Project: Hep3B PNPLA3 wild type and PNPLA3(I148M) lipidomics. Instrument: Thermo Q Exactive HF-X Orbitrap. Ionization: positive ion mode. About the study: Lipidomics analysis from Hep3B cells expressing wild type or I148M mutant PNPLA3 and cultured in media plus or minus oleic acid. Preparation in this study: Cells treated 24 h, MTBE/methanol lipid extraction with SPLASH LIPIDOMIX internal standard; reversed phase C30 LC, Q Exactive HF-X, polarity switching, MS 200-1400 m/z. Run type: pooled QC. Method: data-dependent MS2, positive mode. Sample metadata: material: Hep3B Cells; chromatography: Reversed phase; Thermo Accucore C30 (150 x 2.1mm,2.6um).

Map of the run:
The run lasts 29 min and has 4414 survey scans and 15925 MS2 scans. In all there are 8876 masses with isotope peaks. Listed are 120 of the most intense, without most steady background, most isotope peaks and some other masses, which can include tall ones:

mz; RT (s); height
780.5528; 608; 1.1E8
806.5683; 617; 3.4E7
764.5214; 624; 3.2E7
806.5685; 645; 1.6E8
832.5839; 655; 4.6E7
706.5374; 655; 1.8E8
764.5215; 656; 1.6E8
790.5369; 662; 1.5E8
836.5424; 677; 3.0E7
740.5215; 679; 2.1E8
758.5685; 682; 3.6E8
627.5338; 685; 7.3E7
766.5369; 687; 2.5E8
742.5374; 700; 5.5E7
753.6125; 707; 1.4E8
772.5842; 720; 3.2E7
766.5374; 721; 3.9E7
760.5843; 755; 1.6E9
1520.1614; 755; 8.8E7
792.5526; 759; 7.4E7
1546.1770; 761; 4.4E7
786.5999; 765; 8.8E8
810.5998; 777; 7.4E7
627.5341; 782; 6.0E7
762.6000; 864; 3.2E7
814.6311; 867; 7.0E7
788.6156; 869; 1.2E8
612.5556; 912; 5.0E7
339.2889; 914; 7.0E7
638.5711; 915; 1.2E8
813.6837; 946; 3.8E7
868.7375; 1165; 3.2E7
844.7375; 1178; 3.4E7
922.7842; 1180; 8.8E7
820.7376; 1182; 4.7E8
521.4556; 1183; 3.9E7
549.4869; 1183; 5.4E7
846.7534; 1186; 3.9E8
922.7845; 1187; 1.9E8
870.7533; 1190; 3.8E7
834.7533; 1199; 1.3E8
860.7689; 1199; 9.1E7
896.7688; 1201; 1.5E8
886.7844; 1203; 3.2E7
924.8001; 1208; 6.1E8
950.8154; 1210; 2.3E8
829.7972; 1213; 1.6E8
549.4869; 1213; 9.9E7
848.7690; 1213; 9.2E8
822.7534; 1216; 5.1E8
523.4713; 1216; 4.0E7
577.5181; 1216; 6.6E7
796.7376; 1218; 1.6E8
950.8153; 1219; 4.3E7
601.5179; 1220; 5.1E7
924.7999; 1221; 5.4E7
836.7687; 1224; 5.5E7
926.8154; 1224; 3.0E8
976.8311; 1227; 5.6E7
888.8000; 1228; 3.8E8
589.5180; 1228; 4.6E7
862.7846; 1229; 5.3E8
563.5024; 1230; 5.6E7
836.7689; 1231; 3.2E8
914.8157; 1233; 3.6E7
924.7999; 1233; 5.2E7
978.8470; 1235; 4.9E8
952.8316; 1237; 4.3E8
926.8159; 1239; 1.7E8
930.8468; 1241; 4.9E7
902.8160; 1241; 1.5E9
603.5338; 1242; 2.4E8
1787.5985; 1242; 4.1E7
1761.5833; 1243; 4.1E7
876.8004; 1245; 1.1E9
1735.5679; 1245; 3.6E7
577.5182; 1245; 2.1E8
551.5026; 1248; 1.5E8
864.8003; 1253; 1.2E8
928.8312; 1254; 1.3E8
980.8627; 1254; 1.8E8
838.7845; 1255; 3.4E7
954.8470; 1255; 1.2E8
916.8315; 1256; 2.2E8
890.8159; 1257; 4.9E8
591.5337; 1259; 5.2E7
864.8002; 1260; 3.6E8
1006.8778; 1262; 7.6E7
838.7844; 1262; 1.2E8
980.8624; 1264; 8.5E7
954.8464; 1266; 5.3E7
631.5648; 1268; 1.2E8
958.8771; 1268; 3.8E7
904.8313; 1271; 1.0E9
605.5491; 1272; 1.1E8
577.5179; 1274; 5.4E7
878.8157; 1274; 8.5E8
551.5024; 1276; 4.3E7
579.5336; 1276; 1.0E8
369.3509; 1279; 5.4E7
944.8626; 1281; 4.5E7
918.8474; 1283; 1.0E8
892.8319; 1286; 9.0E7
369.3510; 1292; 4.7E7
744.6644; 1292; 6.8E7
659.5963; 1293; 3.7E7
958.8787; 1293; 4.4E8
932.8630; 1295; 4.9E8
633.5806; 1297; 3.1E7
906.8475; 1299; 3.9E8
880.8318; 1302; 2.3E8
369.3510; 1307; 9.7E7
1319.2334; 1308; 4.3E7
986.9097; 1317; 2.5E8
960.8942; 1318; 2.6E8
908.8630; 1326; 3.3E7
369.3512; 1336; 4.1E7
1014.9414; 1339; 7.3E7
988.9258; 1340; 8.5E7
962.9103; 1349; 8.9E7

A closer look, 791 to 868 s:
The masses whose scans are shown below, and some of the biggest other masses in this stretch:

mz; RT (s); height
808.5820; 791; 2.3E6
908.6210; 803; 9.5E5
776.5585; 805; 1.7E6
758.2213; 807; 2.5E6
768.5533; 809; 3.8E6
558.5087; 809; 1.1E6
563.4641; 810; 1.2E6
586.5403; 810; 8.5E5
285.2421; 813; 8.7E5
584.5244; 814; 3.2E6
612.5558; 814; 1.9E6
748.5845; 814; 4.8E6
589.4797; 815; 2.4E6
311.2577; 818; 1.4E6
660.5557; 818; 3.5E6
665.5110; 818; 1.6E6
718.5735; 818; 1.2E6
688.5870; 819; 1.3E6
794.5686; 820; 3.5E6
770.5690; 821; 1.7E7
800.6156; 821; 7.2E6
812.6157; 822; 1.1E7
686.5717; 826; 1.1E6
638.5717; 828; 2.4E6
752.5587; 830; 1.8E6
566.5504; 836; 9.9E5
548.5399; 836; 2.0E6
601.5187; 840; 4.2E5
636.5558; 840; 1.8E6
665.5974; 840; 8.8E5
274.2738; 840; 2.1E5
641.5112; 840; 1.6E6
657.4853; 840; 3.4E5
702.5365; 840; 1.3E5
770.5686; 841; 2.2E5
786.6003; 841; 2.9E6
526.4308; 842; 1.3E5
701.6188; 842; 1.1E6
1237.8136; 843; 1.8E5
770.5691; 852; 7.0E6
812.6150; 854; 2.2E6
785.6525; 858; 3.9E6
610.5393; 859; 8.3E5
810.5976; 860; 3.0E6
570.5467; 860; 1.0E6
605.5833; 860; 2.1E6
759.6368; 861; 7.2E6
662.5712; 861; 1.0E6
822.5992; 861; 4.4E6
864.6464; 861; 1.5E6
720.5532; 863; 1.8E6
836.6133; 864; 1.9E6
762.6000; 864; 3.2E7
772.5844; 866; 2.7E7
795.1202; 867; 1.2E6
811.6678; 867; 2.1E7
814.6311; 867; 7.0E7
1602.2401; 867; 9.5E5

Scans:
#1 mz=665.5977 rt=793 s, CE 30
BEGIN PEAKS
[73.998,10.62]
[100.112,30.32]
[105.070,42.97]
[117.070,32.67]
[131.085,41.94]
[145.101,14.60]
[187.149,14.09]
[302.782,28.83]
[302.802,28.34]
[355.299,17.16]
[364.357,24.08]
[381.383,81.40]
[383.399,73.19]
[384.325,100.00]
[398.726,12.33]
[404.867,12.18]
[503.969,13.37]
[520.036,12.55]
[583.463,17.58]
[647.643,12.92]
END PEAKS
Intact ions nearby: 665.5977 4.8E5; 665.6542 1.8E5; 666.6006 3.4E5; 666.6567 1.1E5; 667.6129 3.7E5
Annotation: Formula: undetermined. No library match.

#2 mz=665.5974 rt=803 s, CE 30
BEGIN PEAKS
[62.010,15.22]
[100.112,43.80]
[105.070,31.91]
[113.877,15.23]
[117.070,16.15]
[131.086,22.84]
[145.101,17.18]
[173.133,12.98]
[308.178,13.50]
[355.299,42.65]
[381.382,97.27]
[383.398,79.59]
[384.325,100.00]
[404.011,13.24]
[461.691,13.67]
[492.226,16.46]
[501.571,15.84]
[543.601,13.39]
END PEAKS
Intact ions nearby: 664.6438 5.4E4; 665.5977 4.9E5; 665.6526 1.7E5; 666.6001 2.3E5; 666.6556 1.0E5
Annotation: Formula: undetermined. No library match.

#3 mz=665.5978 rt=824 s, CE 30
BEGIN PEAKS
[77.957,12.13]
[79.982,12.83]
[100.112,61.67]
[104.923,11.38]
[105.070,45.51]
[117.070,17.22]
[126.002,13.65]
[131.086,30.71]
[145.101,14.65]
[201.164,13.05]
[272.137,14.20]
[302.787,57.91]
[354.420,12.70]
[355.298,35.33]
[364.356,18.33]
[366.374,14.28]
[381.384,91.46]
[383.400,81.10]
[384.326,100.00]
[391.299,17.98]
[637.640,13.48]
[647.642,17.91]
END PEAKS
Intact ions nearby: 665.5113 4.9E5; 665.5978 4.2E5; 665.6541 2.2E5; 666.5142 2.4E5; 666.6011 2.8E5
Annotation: Formula: undetermined. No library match. The spectrum may be mixed.

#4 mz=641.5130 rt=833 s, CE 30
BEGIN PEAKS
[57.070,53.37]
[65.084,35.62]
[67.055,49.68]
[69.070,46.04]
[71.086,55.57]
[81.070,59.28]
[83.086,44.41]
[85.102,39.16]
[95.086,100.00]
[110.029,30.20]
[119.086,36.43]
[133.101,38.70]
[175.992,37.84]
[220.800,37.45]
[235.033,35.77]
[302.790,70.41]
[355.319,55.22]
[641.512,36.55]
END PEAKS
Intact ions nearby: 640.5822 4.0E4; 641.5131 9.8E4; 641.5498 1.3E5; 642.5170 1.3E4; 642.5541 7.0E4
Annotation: Ion formula probably C39H70NaO5+. The spectrum may be mixed.
Assigned peaks: m/z 57.070 C4H9+; m/z 67.055 C5H7+; m/z 69.070 C5H9+; m/z 71.086 C5H11+; m/z 81.070 C6H9+; m/z 83.086 C6H11+; m/z 85.102 C6H13+; m/z 95.086 C7H11+; m/z 119.086 C9H11+; m/z 133.101 C10H13+; m/z 641.512 C39H70NaO5+ precursor

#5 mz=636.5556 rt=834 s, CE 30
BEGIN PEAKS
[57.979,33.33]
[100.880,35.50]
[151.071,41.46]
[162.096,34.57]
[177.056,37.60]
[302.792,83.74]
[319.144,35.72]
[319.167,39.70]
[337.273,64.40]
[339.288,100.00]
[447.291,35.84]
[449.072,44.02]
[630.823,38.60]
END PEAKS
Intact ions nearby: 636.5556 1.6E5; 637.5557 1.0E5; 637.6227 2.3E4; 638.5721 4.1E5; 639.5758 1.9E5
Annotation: Elutes with scan 4, and together they fit one molecule, C39H70O5, as [M+Na]+ there and [M+NH4]+ here. The ion is then C39H74NO5+.

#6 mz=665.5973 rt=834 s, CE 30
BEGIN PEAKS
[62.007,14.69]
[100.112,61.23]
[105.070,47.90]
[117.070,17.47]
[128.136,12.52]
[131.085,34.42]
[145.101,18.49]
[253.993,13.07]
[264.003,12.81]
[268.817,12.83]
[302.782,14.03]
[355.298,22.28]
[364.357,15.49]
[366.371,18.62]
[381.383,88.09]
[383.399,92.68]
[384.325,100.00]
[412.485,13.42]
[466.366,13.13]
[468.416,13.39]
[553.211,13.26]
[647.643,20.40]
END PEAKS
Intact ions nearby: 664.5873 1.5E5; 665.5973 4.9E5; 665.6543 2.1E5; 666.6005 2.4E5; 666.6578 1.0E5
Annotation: Formula: undetermined. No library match.

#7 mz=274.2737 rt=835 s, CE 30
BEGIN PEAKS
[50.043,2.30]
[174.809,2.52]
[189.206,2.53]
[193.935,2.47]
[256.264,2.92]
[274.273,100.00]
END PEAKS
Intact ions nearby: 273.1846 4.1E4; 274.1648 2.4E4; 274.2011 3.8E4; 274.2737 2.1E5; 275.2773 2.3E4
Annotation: Ion formula probably C16H36NO2+.

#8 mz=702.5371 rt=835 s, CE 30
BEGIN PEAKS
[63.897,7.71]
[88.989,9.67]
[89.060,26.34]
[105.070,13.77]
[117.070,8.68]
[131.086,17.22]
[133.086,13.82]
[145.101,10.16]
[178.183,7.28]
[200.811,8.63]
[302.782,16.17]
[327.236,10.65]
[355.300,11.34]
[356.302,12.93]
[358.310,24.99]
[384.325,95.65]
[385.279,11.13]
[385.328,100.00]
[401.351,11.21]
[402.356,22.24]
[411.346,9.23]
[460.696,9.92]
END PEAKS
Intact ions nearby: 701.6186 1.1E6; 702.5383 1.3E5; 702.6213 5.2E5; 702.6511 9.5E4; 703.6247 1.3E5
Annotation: Formula: undetermined. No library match. The spectrum may be mixed.

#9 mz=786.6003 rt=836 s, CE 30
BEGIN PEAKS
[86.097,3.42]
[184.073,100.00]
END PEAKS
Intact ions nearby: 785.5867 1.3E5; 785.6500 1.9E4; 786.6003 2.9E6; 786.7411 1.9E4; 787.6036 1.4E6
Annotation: Composition C44H85NO8P+; not identified further. Estimated probability 1.00. Class: Glycerophospholipids.
Assigned peaks: m/z 184.073 C5H15NO4P+

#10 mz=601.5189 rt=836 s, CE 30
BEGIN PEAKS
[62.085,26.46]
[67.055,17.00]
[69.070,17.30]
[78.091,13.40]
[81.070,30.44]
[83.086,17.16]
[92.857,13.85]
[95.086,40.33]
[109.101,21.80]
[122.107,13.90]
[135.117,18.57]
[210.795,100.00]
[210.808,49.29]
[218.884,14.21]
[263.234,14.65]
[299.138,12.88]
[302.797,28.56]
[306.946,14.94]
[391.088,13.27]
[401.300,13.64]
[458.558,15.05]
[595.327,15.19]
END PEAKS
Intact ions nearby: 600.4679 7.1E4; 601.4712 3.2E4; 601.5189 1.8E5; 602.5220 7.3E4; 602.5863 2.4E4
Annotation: Formula: undetermined. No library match.

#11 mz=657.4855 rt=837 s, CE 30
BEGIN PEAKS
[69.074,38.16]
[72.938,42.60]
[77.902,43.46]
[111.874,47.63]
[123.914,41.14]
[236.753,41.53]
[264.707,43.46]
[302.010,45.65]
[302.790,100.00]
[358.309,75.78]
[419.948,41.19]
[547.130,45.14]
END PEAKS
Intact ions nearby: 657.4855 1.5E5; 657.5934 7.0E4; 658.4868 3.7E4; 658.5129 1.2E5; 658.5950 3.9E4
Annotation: Appears at about the same time as scan 4, and the two masses fit one molecule, C39H70O5, as [M+Na]+ there and [M+K]+ here. That would make the ion C39H70KO5+.

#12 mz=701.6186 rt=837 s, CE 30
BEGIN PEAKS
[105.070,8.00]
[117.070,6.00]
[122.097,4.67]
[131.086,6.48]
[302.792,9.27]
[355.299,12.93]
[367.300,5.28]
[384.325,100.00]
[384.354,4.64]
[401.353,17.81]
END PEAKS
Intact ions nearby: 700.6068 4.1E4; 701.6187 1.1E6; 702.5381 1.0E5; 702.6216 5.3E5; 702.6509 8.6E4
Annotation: Ion formula probably C44H81N2O4+. Estimated probability 0.67. Class: Fatty Acyls.
Assigned peaks: m/z 105.070 C8H9+; m/z 117.070 C9H9+; m/z 122.097 C8H12N+; m/z 131.086 C10H11+; m/z 367.300 C26H39O+; m/z 401.353 C26H45N2O+
Candidates for C44H80N2O4 [M+H]+, with the chance of each: CCCCCCC(O)CCCCCCCCCCC(=O)NCc1cccc(CNC(=O)CCCCCCCCCCC(O)CCCCCC)c1 (50%); none of these (50%)

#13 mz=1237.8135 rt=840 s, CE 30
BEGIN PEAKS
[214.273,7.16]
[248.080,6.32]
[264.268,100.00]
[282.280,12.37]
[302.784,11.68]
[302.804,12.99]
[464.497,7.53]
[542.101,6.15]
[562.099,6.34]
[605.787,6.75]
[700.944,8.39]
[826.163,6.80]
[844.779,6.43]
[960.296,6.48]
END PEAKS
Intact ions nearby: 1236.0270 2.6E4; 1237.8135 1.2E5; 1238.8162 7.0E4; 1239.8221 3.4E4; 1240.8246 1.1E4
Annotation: Likely formula C63H116N2O21 ([M+H]+, ion C63H117N2O21+).

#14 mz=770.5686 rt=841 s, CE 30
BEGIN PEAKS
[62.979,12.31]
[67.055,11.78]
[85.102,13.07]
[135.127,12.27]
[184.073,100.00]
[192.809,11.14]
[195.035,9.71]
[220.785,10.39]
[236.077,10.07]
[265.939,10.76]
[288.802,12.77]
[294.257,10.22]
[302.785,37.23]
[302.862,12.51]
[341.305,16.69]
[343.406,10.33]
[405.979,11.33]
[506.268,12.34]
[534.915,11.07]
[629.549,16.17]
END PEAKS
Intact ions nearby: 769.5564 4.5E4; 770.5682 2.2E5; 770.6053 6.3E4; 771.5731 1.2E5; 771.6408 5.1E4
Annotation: Ion formula probably C43H81NO8P+.

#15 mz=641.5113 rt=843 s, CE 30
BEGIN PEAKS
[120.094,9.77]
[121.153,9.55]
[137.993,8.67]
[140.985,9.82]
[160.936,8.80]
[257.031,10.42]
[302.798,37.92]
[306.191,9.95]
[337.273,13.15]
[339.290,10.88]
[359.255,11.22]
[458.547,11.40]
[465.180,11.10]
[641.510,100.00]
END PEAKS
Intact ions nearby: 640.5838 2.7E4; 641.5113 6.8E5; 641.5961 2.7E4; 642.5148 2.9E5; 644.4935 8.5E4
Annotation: Composition C39H70NaO5+; not identified further. Another ion of the same compound would help confirm this.

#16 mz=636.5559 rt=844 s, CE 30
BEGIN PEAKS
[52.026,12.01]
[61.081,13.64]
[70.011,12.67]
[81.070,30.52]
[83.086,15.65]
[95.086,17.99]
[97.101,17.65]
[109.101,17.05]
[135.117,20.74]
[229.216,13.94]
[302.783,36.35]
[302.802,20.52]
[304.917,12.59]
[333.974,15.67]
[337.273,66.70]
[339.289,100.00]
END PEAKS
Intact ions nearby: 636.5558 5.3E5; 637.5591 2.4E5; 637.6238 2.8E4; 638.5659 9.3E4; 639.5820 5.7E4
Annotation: Elutes with scan 4, and together they fit one molecule, C39H70O5, as [M+Na]+ there and [M+NH4]+ here. The ion is then C39H74NO5+.

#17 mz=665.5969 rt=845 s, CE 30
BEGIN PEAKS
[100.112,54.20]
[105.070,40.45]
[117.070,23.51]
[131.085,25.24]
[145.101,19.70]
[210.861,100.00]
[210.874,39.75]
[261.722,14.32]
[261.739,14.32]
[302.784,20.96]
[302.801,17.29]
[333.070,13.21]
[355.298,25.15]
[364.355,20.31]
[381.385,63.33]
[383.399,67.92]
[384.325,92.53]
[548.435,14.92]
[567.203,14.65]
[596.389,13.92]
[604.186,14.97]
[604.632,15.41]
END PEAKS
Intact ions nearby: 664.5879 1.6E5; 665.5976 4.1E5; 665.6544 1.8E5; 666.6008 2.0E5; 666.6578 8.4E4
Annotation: Formula: undetermined. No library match.

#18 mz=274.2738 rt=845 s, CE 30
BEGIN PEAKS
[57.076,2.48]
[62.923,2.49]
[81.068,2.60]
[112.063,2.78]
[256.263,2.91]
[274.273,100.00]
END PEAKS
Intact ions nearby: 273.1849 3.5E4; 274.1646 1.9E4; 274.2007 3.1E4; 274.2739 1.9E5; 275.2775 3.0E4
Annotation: Ion formula probably C16H36NO2+.

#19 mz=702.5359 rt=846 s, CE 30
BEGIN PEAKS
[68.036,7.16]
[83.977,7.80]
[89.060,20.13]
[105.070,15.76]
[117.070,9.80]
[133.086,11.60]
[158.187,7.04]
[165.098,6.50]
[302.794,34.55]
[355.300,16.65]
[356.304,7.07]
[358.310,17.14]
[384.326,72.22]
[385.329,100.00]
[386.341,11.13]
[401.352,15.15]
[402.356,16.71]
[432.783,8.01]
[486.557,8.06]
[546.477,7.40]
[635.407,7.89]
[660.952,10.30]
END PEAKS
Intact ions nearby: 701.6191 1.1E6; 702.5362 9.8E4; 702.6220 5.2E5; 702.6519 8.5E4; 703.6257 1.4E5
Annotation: Formula: undetermined. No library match. The spectrum may be mixed.

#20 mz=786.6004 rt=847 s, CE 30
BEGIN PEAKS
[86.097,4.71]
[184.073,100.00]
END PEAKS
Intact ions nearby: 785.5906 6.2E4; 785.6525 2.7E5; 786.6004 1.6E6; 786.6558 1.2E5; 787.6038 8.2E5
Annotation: PC 36:2, C44H84NO8P, [M+H]+; phosphatidylcholine by its class-specific fragments.
Assigned peaks: m/z 86.097 C5H12N+; m/z 184.073 C5H15NO4P+

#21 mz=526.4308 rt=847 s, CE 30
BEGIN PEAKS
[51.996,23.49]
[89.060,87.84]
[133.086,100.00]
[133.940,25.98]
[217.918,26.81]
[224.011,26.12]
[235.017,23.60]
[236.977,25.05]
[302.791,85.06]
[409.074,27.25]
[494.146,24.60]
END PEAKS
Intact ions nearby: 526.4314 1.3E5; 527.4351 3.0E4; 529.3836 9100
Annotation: Ion formula probably C27H60NO8+. Much of the strong signal is not assigned to this ion.

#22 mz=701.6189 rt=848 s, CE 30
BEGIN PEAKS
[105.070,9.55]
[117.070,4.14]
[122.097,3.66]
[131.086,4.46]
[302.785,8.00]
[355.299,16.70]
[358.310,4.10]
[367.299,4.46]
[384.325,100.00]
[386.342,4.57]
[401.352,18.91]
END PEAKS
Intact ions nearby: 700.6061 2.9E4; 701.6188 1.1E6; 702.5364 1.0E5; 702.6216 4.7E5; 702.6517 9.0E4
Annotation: Ion formula probably C44H81N2O4+.

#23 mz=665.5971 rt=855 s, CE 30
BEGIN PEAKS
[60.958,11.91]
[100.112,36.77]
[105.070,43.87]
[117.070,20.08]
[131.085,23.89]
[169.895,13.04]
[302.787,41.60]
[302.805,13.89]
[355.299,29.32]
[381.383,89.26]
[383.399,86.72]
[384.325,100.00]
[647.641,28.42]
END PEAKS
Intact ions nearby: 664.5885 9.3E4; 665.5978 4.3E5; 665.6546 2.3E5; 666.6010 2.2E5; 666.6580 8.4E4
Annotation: Formula: undetermined. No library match.

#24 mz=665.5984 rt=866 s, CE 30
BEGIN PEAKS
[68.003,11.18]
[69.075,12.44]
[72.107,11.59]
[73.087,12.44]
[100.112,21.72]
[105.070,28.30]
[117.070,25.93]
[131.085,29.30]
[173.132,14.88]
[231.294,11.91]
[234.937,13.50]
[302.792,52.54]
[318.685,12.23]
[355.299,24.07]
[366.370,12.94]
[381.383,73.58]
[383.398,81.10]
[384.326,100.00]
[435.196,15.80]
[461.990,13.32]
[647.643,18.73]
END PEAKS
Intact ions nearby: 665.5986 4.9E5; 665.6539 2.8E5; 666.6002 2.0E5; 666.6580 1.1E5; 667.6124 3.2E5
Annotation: Formula: undetermined. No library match.

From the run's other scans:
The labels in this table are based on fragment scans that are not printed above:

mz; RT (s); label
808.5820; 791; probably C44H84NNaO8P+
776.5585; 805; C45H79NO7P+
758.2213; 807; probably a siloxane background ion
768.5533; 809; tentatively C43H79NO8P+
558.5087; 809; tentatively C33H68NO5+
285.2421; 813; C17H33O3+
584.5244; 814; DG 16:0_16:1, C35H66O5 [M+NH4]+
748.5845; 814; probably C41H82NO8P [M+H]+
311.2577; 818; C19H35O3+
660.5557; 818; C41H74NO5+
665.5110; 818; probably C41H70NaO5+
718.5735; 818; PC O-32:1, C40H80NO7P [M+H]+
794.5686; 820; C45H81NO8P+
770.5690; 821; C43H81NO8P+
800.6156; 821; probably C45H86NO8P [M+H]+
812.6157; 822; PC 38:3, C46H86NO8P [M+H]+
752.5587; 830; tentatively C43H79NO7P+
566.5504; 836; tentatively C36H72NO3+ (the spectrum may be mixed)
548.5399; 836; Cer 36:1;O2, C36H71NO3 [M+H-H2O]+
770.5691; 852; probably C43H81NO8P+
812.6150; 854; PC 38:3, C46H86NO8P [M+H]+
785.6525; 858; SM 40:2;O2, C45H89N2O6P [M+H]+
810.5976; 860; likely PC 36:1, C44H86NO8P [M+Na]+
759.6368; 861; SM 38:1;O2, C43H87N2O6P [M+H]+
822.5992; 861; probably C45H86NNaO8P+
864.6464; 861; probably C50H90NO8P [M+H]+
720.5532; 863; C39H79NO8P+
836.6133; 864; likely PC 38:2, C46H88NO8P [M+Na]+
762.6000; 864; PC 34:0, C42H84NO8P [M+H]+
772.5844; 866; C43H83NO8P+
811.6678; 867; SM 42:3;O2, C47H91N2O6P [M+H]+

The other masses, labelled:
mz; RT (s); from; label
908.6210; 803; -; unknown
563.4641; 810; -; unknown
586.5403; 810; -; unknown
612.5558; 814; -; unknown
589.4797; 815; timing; probably [M+Na]+ of the molecule that gives 584.5244 (DG 16:0_16:1)
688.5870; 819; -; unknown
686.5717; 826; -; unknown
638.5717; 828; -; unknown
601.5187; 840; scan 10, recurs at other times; unknown (perhaps background, or a peak's tail)
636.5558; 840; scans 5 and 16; tentatively C39H74NO5+ (the spectrum may be mixed), which with 641.5112 and 657.4853 fits [M+NH4]+ of C39H70O5
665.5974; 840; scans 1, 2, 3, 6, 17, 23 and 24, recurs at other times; unknown (perhaps background, or a peak's tail)
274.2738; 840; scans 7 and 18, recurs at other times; tentatively C16H36NO2+ (perhaps background, or a peak's tail)
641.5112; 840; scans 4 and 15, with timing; probably [M+Na]+ of the molecule that gives 636.5558 (tentatively C39H70O5)
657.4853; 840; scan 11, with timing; probably [M+K]+ of the molecule that gives 636.5558 (tentatively C39H70O5)
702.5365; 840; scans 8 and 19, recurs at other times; unknown (perhaps background, or a peak's tail)
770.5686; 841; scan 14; tentatively C43H81NO8P+
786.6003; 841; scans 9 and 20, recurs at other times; PC 36:2, C44H84NO8P [M+H]+ (perhaps background, or a peak's tail)
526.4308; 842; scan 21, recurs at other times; tentatively C27H60NO8+ (the spectrum may be mixed) (perhaps background, or a peak's tail)
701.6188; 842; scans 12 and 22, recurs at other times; tentatively C44H81N2O4+ (perhaps background, or a peak's tail)
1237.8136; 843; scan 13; probably C63H116N2O21 [M+H]+
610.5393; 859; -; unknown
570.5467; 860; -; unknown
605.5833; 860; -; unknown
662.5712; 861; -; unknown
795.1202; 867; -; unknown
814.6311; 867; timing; probably [M+H]+ of the molecule that gives 836.6133 (likely PC 38:2)
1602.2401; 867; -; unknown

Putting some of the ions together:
- At 814 s, 2 masses probably come from one molecule, DG 16:0_16:1 (C35H66O5): 584.5244 [M+NH4]+ and 589.4797 [M+Na]+.
- At 840 s, 3 masses probably come from one molecule, C39H70O5: 636.5558 [M+NH4]+, 641.5112 [M+Na]+ and 657.4853 [M+K]+.
- At 864 s, 2 masses probably come from one molecule, likely PC 38:2 (C46H88NO8P): 836.6133 [M+Na]+ and 814.6311 [M+H]+.